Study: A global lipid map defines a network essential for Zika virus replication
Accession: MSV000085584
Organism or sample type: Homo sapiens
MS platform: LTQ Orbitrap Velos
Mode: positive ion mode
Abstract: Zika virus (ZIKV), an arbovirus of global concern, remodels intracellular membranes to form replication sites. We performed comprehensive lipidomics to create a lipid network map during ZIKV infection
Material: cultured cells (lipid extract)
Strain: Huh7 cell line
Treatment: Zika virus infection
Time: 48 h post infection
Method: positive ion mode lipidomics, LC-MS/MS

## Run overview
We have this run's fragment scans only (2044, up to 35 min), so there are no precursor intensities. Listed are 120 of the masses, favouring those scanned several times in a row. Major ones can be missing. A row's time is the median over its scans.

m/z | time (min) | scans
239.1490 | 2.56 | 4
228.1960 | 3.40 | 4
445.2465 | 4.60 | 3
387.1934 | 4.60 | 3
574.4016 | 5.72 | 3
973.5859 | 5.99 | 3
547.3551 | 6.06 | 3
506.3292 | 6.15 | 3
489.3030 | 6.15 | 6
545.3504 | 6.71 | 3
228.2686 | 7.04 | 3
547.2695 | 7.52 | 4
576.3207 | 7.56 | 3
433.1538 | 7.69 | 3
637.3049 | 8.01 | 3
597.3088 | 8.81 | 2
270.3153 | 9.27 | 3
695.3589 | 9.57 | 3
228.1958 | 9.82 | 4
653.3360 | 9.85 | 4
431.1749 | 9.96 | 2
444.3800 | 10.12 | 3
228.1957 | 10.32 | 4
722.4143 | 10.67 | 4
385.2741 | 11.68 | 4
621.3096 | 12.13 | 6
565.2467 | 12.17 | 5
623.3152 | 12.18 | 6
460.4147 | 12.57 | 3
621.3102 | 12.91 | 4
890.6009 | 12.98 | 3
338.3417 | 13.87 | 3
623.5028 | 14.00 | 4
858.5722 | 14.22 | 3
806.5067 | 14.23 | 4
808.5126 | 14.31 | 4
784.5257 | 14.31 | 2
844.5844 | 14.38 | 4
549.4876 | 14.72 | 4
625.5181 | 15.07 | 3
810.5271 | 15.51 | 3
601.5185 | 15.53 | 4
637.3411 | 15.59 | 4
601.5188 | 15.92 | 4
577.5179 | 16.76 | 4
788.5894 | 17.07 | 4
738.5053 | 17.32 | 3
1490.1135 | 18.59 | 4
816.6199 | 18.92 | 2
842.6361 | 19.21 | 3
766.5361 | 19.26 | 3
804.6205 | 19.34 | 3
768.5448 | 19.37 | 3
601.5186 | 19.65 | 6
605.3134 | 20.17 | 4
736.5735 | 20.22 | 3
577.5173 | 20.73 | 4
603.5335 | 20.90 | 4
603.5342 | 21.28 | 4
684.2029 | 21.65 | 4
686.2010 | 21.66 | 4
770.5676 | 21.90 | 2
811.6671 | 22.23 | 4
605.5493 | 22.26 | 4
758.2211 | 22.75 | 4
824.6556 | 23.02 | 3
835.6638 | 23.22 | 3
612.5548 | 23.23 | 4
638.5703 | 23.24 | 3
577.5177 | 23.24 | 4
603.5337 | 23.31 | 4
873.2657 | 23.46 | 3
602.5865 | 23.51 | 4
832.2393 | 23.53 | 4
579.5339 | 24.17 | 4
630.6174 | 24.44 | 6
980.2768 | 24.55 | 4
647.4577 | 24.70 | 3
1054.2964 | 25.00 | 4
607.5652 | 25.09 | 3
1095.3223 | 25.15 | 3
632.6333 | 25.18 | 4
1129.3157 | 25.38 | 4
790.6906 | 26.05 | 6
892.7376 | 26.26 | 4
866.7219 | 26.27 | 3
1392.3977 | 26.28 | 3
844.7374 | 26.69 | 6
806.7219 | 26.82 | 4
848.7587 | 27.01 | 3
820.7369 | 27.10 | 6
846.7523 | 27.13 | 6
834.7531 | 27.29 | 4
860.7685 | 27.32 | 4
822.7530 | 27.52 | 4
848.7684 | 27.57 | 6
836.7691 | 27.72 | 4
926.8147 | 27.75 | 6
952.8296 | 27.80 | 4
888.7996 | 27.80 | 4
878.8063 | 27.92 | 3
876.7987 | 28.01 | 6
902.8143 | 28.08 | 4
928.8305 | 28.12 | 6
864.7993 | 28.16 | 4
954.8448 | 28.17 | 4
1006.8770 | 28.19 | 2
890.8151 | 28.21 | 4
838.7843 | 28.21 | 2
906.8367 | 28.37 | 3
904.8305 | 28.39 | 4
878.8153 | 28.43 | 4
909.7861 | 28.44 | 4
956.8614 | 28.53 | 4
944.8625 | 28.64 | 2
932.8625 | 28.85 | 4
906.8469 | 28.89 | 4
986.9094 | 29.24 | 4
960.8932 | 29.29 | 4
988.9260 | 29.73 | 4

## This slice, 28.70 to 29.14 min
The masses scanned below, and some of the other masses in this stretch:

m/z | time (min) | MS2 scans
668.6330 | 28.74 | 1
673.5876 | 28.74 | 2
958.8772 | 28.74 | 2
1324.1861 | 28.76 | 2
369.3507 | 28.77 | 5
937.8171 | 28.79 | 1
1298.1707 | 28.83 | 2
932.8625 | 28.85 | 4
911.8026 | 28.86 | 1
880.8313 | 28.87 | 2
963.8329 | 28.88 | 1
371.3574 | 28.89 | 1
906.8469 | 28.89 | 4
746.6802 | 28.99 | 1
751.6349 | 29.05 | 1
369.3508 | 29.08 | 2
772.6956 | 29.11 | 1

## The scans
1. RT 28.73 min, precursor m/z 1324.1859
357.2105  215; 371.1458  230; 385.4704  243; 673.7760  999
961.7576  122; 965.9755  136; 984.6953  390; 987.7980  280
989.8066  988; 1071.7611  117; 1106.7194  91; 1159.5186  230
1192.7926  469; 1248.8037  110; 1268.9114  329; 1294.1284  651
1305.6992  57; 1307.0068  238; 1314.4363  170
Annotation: The ion is C90H156NaO4+. This ion alone may not settle the call.

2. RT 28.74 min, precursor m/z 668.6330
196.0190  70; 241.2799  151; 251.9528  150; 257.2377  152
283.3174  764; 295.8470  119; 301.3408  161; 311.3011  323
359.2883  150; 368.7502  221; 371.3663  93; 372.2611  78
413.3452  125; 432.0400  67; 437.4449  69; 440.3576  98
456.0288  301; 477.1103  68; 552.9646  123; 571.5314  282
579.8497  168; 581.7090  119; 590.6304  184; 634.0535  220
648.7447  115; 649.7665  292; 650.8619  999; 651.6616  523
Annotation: The ion is C45H82NO2+. A better scan would help confirm this.

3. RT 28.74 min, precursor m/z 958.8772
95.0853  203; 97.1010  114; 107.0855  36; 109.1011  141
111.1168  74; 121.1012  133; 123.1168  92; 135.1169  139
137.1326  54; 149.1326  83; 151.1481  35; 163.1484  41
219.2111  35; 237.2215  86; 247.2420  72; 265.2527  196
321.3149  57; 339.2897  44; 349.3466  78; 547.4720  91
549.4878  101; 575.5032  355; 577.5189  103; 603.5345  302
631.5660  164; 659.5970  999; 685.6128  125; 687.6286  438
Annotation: Lipid: TG 58:3 (C61H112O6, [M+NH4]+). Sum composition; the individual chains are not resolved.
Fragment ions: 687.6286 C45H83O4+; 685.6128 C45H81O4+; 659.5970 C43H79O4+; 631.5660 C41H75O4+; 603.5345 C39H71O4+; 577.5189 C37H69O4+; 575.5032 C37H67O4+; 549.4878 C35H65O4+; 547.4720 C35H63O4+; 349.3466 C24H45O+; 339.2897 C21H39O3+; 321.3149 C22H41O+; 265.2527 C18H33O+; 247.2420 C18H31+; 237.2215 C16H29O+; 163.1484 C12H19+; 149.1326 C11H17+; 137.1326 C10H17+; 135.1169 C10H15+; 123.1168 C9H15+; 121.1012 C9H13+; 111.1168 C8H15+; 109.1011 C8H13+; 97.1010 C7H13+; 95.0853 C7H11+

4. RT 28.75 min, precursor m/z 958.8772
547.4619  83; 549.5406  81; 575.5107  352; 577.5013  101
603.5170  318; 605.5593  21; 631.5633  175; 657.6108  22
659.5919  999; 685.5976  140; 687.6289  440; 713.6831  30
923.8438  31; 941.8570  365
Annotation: The ion is C61H116NO6+. (p = 1.00). Likely class: Glycerolipids.
Fragment ions: 941.8570 C61H113O6+ (NH3 lost); 687.6289 C45H83O4+; 685.5976 C44H79NO4+•; 631.5633 C41H75O4+

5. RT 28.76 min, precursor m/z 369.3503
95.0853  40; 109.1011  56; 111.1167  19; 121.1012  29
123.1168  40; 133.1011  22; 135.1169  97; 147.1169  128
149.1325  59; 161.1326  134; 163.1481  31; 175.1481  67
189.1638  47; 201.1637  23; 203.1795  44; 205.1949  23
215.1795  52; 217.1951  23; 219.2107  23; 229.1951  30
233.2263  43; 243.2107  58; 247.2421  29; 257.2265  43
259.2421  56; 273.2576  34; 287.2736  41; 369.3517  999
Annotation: The ion is C27H45+. (p = 1.00).
Fragment ions: 369.3517 C27H45+ precursor; 287.2736 C21H35+ (C6H10 lost); 273.2576 C20H33+ (C7H12 lost); 259.2421 C19H31+; 257.2265 C19H29+; 247.2421 C18H31+; 243.2107 C18H27+; 233.2263 C17H29+; 229.1951 C17H25+; 219.2107 C16H27+; 217.1951 C16H25+; 215.1795 C16H23+; 205.1949 C15H25+; 203.1795 C15H23+; 201.1637 C15H21+; 189.1638 C14H21+; 175.1481 C13H19+; 163.1481 C12H19+; 161.1326 C12H17+; 149.1325 C11H17+; 147.1169 C11H15+; 135.1169 C10H15+; 133.1011 C10H13+; 123.1168 C9H15+; 121.1012 C9H13+; 111.1167 C8H15+; 109.1011 C8H13+; 95.0853 C7H11+

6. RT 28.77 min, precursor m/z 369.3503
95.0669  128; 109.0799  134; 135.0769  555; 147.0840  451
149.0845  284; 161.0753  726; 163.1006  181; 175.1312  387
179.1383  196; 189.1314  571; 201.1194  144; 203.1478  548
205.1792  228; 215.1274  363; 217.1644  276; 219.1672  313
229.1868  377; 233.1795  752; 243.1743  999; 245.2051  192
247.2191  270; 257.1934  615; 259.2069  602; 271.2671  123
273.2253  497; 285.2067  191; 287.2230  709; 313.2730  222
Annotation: The ion is C27H45+. A better scan would help confirm this. Much of the strong signal is not assigned to this ion.

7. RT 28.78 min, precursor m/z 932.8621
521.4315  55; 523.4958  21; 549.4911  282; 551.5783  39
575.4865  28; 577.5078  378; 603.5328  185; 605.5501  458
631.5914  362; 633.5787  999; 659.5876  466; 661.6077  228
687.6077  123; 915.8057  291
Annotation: The ion is C59H114NO6+. (p = 1.00). Likely class: Glycerolipids.
Fragment ions: 633.5787 C41H77O4+; 631.5914 C41H77NO3+•; 605.5501 C39H73O4+; 603.5328 C39H71O4+; 577.5078 C36H67NO4+•

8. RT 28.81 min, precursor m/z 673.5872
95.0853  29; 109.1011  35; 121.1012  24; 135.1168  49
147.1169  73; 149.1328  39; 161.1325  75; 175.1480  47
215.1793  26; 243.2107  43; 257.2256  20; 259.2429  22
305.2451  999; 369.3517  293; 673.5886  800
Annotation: Ion C45H78NaO2+, likely [M+Na]+ of C45H78O2; structure open. (p = 0.97). Likely class: Steroids and steroid derivatives.
Fragment ions: 673.5886 C45H78NaO2+ precursor; 369.3517 C27H45+; 305.2451 C18H34NaO2+; 243.2107 C18H27+; 175.1480 C13H19+; 161.1325 C12H17+; 147.1169 C11H15+; 135.1168 C10H15+

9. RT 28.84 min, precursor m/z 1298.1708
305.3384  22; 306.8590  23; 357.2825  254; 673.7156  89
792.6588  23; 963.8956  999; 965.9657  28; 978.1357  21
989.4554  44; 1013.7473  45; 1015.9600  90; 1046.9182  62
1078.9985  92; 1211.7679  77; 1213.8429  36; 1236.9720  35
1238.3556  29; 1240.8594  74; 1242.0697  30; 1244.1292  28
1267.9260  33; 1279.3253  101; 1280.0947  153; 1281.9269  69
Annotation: The ion is C90H153O4+. This ion alone may not settle the call.

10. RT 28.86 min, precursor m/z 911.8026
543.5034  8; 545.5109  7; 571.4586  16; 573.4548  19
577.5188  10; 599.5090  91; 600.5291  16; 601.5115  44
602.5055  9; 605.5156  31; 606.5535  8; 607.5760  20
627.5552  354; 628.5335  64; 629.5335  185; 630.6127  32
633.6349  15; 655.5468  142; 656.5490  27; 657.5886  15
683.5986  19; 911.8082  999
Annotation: Tentative composition C57H108NaO6+. This ion alone may not settle the call.

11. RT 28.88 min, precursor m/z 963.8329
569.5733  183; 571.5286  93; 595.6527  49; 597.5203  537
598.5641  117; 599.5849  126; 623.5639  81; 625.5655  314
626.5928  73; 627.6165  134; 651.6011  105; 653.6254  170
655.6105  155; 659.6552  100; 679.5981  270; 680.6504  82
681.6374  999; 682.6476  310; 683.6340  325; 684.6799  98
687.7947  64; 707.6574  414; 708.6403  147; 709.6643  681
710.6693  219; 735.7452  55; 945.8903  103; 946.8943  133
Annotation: Tentative composition C61H112NaO6+.
Fragment ions: 707.6574 C45H87O5+; 681.6374 C43H85O5+; 679.5981 C44H80NaO3+; 653.6254 C45H81O2+; 597.5203 C38H70NaO3+; 571.5286 C35H71O5+

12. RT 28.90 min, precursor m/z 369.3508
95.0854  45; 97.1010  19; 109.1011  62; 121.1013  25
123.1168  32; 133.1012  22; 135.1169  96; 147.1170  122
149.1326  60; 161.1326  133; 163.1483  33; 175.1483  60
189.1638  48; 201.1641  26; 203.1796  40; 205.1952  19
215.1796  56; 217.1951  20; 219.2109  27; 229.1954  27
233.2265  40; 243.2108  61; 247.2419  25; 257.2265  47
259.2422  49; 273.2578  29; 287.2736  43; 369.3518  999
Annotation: The ion is C27H45+. (p = 1.00). Likely class: Steroids and steroid derivatives.
Fragment ions: 369.3518 C27H45+ precursor; 287.2736 C21H35+ (C6H10 lost); 273.2578 C20H33+ (C7H12 lost); 259.2422 C19H31+; 257.2265 C19H29+; 247.2419 C18H31+; 243.2108 C18H27+; 233.2265 C17H29+; 229.1954 C17H25+; 219.2109 C16H27+; 217.1951 C16H25+; 215.1796 C16H23+; 205.1952 C15H25+; 203.1796 C15H23+; 201.1641 C15H21+; 189.1638 C14H21+; 175.1483 C13H19+; 163.1483 C12H19+; 161.1326 C12H17+; 149.1326 C11H17+; 147.1170 C11H15+; 135.1169 C10H15+; 133.1012 C10H13+; 123.1168 C9H15+; 121.1013 C9H13+; 109.1011 C8H13+; 97.1010 C7H13+; 95.0854 C7H11+

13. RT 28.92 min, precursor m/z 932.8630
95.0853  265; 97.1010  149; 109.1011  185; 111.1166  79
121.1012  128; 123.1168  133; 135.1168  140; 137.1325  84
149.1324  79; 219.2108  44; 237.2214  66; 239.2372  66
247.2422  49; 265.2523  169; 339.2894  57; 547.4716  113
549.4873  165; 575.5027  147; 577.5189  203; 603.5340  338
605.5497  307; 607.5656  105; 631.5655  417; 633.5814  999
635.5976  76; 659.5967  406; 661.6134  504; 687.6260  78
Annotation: Lipid: TG 56:2 (C59H110O6, [M+NH4]+). Sum composition; the individual chains are not resolved.
Fragment ions: 687.6260 C45H83O4+; 661.6134 C43H81O4+; 659.5967 C43H79O4+; 635.5976 C41H79O4+; 633.5814 C41H77O4+; 631.5655 C41H75O4+; 607.5656 C39H75O4+; 605.5497 C39H73O4+; 603.5340 C39H71O4+; 577.5189 C37H69O4+; 575.5027 C37H67O4+; 549.4873 C35H65O4+; 547.4716 C35H63O4+; 339.2894 C21H39O3+; 265.2523 C18H33O+; 247.2422 C18H31+; 239.2372 C16H31O+; 237.2214 C16H29O+; 219.2108 C16H27+; 149.1324 C11H17+; 137.1325 C10H17+; 135.1168 C10H15+; 123.1168 C9H15+; 121.1012 C9H13+; 111.1166 C8H15+; 109.1011 C8H13+; 97.1010 C7H13+; 95.0853 C7H11+

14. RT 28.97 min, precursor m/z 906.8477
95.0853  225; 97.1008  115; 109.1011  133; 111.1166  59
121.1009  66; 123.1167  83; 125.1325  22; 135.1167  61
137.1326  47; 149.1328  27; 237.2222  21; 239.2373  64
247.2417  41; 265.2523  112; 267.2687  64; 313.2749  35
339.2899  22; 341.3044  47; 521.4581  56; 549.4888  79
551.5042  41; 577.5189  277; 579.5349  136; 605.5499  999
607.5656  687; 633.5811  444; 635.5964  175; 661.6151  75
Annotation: Level 3: TG 54:1 | C57H108O6 | [M+NH4]+. Sum composition; the individual chains are not resolved.
Fragment ions: 661.6151 C43H81O4+; 635.5964 C41H79O4+; 633.5811 C41H77O4+; 607.5656 C39H75O4+; 605.5499 C39H73O4+; 579.5349 C37H71O4+; 577.5189 C37H69O4+; 551.5042 C35H67O4+; 549.4888 C35H65O4+; 521.4581 C33H61O4+; 341.3044 C21H41O3+; 267.2687 C18H35O+; 265.2523 C18H33O+; 247.2417 C18H31+; 239.2373 C16H31O+; 137.1326 C10H17+; 135.1167 C10H15+; 123.1167 C9H15+; 121.1009 C9H13+; 111.1166 C8H15+; 109.1011 C8H13+; 97.1008 C7H13+; 95.0853 C7H11+

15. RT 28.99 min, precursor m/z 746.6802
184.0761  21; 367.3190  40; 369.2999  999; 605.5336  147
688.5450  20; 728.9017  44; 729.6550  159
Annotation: Tentative composition C51H88NO2+. A better scan would help confirm this.

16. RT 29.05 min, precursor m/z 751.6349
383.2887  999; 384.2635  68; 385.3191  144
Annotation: Tentative composition C51H84NaO2+. This ion alone may not settle the call.

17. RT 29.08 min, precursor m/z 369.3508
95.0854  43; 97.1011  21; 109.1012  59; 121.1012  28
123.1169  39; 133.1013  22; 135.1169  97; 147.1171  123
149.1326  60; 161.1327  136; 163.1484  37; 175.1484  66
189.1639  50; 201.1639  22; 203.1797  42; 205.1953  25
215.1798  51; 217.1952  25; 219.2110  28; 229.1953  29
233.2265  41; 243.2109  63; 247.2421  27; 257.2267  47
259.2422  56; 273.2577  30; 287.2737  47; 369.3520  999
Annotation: The ion is C27H45+. (p = 1.00). Likely class: Steroids and steroid derivatives. May be an in-source fragment.
Fragment ions: 369.3520 C27H45+ precursor; 287.2737 C21H35+ (C6H10 lost); 273.2577 C20H33+ (C7H12 lost); 259.2422 C19H31+; 257.2267 C19H29+; 247.2421 C18H31+; 243.2109 C18H27+; 233.2265 C17H29+; 229.1953 C17H25+; 219.2110 C16H27+; 217.1952 C16H25+; 215.1798 C16H23+; 205.1953 C15H25+; 203.1797 C15H23+; 201.1639 C15H21+; 189.1639 C14H21+; 175.1484 C13H19+; 163.1484 C12H19+; 161.1327 C12H17+; 149.1326 C11H17+; 147.1171 C11H15+; 135.1169 C10H15+; 133.1013 C10H13+; 123.1169 C9H15+; 121.1012 C9H13+; 109.1012 C8H13+; 97.1011 C7H13+; 95.0854 C7H11+

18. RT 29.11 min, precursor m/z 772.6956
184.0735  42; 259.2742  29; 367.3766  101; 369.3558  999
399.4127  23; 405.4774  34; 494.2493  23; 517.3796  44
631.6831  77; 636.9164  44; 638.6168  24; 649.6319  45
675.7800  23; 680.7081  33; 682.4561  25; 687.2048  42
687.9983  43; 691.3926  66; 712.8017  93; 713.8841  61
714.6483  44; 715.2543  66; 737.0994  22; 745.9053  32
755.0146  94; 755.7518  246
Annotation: Tentative composition C53H90NO2+. Much of the strong signal is not assigned to this ion.

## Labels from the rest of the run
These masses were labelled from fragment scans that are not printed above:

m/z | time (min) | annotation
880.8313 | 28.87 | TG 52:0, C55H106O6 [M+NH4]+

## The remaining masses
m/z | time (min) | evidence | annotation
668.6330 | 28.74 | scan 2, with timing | probably [M+NH4]+ of the molecule that gives 673.5876 (C45H78O2)
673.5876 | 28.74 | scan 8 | probably C45H78O2 [M+Na]+
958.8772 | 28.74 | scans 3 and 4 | TG 58:3, C61H112O6 [M+NH4]+
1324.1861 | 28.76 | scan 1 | probably C90H156NaO4+
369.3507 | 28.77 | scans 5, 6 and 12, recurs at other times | C27H45+ (perhaps background, or a peak's tail)
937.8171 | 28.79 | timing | probably [M+Na]+ of the molecule that gives 932.8625 (TG 56:2)
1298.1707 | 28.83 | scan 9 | probably C90H153O4+
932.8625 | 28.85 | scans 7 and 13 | TG 56:2, C59H110O6 [M+NH4]+
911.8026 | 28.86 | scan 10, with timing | probably [M+Na]+ of the molecule that gives 906.8469 (TG 54:1)
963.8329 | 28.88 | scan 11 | tentatively C61H112NaO6+
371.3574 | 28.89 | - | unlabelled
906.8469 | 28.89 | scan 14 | TG 54:1, C57H108O6 [M+NH4]+
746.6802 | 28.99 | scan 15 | tentatively C51H88NO2+
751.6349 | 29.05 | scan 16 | tentatively C51H84NaO2+
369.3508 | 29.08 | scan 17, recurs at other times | C27H45+ (perhaps background, or a peak's tail)
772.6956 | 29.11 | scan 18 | tentatively C53H90NO2+ (the spectrum may be mixed)

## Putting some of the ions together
- At 28.74 min, 2 masses probably come from one molecule, C45H78O2: 673.5876 [M+Na]+ and 668.6330 [M+NH4]+.
- At 28.85 min, 2 masses probably come from one molecule, TG 56:2 (C59H110O6): 932.8625 [M+NH4]+ and 937.8171 [M+Na]+.
- At 28.89 min, 2 masses probably come from one molecule, TG 54:1 (C57H108O6): 906.8469 [M+NH4]+ and 911.8026 [M+Na]+.